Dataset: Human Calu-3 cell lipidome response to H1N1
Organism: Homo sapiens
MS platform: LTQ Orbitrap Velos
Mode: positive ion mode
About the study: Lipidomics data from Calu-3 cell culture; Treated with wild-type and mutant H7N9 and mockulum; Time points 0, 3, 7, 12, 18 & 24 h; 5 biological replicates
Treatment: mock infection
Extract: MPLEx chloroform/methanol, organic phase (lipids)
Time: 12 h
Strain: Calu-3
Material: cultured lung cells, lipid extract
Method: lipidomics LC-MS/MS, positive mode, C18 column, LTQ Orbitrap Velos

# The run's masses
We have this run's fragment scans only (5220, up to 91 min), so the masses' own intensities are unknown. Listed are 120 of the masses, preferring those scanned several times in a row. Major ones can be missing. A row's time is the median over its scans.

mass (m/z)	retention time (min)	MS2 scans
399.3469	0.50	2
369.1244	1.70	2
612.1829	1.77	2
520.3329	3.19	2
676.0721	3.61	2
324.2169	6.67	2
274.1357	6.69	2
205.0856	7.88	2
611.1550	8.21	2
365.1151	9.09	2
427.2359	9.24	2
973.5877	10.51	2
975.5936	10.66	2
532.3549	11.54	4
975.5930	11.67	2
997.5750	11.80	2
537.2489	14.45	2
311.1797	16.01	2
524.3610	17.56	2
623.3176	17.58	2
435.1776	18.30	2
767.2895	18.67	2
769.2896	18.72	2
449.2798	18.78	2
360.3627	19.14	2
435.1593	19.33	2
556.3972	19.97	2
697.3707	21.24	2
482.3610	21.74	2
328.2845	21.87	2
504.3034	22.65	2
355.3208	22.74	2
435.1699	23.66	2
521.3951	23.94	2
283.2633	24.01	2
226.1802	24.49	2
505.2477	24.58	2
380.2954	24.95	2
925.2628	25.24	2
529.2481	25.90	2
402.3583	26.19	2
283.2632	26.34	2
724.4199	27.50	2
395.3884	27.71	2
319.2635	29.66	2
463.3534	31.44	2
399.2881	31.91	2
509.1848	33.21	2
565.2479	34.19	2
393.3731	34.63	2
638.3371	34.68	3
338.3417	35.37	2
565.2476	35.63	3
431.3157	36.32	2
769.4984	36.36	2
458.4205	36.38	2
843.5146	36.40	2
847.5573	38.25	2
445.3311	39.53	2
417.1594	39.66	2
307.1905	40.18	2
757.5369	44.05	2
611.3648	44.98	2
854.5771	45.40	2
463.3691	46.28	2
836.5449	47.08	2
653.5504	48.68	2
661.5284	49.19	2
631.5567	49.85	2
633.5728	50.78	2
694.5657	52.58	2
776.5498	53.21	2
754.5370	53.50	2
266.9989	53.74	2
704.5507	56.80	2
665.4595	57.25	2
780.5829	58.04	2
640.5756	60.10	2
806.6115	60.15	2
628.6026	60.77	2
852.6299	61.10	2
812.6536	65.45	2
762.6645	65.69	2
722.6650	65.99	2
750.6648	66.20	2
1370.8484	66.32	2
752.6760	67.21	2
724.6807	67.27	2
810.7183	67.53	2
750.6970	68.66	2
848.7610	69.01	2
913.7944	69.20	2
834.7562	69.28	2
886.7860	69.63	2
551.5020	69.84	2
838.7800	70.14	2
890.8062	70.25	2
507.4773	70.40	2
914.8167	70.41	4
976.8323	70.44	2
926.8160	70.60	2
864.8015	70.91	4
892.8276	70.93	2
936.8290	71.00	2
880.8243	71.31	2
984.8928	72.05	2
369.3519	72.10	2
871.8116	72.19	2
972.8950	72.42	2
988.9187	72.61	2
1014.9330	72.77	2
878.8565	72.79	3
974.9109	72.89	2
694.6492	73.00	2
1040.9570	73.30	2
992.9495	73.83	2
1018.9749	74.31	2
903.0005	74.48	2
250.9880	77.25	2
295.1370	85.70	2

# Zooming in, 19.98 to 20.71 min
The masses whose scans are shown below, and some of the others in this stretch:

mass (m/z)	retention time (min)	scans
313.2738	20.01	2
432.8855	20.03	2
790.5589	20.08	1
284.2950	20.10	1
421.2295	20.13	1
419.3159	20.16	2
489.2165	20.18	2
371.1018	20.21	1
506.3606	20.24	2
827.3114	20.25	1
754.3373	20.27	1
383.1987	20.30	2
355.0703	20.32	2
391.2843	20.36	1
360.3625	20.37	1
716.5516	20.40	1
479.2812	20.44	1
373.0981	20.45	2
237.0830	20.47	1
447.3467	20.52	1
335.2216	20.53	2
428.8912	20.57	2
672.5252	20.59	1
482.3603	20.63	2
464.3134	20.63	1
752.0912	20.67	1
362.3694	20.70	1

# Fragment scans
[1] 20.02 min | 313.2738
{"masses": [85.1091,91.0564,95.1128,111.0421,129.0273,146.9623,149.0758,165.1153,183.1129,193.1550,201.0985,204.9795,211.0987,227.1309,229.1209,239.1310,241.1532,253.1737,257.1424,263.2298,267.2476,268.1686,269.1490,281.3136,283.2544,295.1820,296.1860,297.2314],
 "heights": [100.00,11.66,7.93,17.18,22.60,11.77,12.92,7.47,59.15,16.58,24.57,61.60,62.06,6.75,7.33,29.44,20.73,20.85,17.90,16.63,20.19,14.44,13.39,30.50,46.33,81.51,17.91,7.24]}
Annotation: Composition C19H37O3+; not identified further. This scan alone may not settle the call. Much of the strong signal is not assigned to this ion.

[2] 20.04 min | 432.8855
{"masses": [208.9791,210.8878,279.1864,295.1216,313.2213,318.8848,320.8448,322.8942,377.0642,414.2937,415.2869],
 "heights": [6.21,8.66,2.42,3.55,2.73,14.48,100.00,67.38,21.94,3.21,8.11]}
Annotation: Reads as inorganic or metal-containing ion. This scan alone may not settle the call. Estimated probability 0.77.

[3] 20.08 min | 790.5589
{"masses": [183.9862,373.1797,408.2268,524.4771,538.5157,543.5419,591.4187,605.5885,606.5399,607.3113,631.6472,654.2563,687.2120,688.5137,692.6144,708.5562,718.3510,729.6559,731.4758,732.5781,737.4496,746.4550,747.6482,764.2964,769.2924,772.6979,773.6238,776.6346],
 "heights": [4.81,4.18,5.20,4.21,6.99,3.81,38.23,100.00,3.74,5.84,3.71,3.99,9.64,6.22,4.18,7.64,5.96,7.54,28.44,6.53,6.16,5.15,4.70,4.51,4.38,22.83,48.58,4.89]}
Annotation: Best ion formula, uncertain: C42H81NO10P+.

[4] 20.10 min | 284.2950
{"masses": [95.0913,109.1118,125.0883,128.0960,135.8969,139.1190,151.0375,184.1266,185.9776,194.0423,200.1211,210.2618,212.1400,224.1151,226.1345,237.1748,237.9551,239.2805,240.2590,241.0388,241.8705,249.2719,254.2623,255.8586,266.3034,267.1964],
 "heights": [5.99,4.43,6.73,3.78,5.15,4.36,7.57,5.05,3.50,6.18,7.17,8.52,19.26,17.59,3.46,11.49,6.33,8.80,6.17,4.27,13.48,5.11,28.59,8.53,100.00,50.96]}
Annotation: Best ion formula, uncertain: C18H38NO+.

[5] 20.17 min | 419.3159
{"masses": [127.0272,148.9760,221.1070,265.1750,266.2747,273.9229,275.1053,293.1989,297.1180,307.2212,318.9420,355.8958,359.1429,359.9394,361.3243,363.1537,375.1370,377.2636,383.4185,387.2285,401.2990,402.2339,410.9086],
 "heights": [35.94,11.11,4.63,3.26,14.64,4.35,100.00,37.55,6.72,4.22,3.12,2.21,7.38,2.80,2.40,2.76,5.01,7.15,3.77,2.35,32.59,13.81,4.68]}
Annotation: Best ion formula, uncertain: C26H43O4+. Much of the strong signal is not assigned to this ion.

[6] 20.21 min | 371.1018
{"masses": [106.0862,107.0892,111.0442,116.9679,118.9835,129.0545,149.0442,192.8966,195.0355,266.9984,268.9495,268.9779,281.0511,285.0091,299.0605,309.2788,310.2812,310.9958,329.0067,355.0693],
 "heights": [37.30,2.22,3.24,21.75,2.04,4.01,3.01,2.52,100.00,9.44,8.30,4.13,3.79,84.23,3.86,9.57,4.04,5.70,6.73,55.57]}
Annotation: Reads as siloxane background ion. Estimated probability 0.95.

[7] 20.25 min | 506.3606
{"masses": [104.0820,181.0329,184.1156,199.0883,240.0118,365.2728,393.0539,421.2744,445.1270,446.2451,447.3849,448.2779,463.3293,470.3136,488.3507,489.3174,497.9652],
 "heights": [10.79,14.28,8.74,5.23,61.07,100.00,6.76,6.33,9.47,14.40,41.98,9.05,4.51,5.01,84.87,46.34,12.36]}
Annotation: Best ion formula, uncertain: C26H53NO6P+.

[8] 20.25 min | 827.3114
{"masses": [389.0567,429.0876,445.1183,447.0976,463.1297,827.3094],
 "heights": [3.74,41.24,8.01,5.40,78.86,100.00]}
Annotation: Reads as siloxane background ion. Estimated probability 0.95.

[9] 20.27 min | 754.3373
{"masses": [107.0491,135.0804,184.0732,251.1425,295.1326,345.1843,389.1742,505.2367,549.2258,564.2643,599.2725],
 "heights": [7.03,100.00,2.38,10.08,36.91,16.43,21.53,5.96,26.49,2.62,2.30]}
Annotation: Low-mass fragments fit 135.0804 C9H11O+, 107.0491 C7H7O+. Candidate ion formulas, none certain: C47H48NO8+, score 0.40; C39H52N3O10S+, score 0.09.

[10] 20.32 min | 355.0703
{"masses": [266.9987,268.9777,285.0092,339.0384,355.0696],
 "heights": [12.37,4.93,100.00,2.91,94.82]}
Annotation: Reads as siloxane background ion. Estimated probability 0.95.

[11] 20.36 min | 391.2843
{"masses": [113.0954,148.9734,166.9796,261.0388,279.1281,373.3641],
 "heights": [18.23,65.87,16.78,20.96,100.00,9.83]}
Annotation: Best ion formula, uncertain: C24H39O4+. Much of the strong signal is not assigned to this ion.

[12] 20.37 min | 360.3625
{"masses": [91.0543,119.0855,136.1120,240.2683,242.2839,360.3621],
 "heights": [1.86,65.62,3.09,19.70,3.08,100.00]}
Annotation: [M]+ of C25H46N; a weak lead is (4-ethylphenyl)methyl-dimethyl-tetradecylazanium, CCCCCCCCCCCCCC[N+](C)(C)Cc1ccc(CC)cc1 or something close to it. Estimated probability 0.52. Class: Benzene and substituted derivatives.
Chance of each structure for C25H46N [M]+: (4-ethylphenyl)methyl-dimethyl-tetradecylazanium, CCCCCCCCCCCCCC[N+](C)(C)Cc1ccc(CC)cc1: 0.37; not listed: 0.63
Annotated peaks: m/z 360.3621 C25H46N+ (precursor); m/z 242.2839 C16H36N+ (loss of C9H10); m/z 240.2683 C16H34N+ (loss of C9H12); m/z 136.1120 C9H14N+; m/z 119.0855 C9H11+

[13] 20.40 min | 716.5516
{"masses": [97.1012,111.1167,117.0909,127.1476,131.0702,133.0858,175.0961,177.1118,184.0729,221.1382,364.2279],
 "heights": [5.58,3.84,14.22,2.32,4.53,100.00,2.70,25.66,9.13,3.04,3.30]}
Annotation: [M+NH4]+ of C36H74O12; a weak lead is CCCCCCCCCCCCCCOCCOCCOCCOCCOCCOCCOCCOCCOCCOCCOCCO or something close to it. Estimated probability 0.52.
Annotated peaks: m/z 177.1118 C8H17O4+; m/z 133.0858 C6H13O3+; m/z 131.0702 C6H11O3+; m/z 117.0909 C6H13O2+; m/z 97.1012 C7H13+

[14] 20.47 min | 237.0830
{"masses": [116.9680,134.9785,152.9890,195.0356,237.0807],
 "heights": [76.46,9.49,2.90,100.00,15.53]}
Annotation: Reads as inorganic or metal-containing ion. Estimated probability 0.93.

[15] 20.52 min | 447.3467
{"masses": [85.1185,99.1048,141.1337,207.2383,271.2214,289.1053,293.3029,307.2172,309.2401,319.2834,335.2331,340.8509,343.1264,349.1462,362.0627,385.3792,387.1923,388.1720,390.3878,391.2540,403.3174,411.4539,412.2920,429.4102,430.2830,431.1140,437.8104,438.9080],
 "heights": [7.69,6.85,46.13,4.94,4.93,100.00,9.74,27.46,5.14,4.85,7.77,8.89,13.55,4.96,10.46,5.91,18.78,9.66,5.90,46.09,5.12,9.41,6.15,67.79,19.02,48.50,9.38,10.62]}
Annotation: Best ion formula, uncertain: C28H47O4+. Much of the strong signal is not assigned to this ion.

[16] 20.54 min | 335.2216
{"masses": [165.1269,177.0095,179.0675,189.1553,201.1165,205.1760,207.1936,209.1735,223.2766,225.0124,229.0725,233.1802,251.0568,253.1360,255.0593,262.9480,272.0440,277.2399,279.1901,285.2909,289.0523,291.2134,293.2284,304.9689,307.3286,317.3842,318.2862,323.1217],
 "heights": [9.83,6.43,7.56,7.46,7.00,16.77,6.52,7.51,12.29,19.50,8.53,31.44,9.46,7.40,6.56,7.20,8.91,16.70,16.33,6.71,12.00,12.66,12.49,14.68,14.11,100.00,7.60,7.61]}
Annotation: Best ion formula, uncertain: C20H31O4+.

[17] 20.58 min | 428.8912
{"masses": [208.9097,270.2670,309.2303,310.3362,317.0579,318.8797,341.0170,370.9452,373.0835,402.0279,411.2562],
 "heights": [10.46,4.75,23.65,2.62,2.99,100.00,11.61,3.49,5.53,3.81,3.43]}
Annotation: Composition C9H16Cl6O4P+; not identified further. This scan alone may not settle the call.

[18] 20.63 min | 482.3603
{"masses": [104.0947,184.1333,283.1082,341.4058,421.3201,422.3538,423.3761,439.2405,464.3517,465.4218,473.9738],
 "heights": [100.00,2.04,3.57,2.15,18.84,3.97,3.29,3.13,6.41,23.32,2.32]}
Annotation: Composition C24H53NO6P+; not identified further. This scan alone may not settle the call. Much of the strong signal is not assigned to this ion.

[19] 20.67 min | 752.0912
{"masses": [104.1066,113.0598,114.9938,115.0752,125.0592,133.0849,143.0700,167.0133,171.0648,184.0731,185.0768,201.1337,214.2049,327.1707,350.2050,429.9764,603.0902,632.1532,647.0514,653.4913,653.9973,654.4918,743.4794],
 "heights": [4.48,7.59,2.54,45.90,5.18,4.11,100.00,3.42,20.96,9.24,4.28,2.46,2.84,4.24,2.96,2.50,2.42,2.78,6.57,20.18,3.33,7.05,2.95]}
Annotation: Low-mass fragments fit 115.0752 C6H11O2+, 113.0598 C6H9O2+.

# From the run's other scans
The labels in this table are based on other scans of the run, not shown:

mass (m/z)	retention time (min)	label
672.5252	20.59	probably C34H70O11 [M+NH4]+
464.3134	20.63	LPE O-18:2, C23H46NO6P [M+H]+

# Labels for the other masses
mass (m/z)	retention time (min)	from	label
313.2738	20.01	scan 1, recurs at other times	probably C19H37O3+ (the spectrum may be mixed) (perhaps background, or a peak's tail)
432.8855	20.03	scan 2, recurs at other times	probably an inorganic or metal-containing ion (perhaps background, or a peak's tail)
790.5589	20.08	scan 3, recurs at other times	tentatively C42H81NO10P+ (perhaps background, or a peak's tail)
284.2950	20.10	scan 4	tentatively C18H38NO+
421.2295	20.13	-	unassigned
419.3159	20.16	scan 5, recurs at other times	tentatively C26H43O4+ (the spectrum may be mixed) (perhaps background, or a peak's tail)
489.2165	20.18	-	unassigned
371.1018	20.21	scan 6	probably a siloxane background ion
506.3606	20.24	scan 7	tentatively C26H53NO6P+
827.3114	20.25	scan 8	probably a siloxane background ion
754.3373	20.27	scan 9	unassigned
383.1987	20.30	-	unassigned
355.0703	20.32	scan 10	probably a siloxane background ion
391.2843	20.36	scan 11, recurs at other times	tentatively C24H39O4+ (the spectrum may be mixed) (perhaps background, or a peak's tail)
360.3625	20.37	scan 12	tentatively (4-ethylphenyl)methyl-dimethyl-tetradecylazanium or an isomer, C25H46N [M]+, usually a lab contaminant
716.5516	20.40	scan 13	tentatively CCCCCCCCCCCCCCOCCOCCOCCOCCOCCOCCOCCOCCOCCOCCOCCO or an isomer, C36H74O12 [M+NH4]+, usually a lab contaminant
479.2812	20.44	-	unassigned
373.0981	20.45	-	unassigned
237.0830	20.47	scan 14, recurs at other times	probably an inorganic or metal-containing ion (perhaps background, or a peak's tail)
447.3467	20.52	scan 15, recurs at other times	tentatively C28H47O4+ (the spectrum may be mixed) (perhaps background, or a peak's tail)
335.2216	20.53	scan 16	tentatively C20H31O4+
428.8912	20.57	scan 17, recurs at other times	probably C9H16Cl6O4P+ (perhaps background, or a peak's tail)
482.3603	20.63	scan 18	probably C24H53NO6P+ (the spectrum may be mixed)
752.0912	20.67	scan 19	unassigned
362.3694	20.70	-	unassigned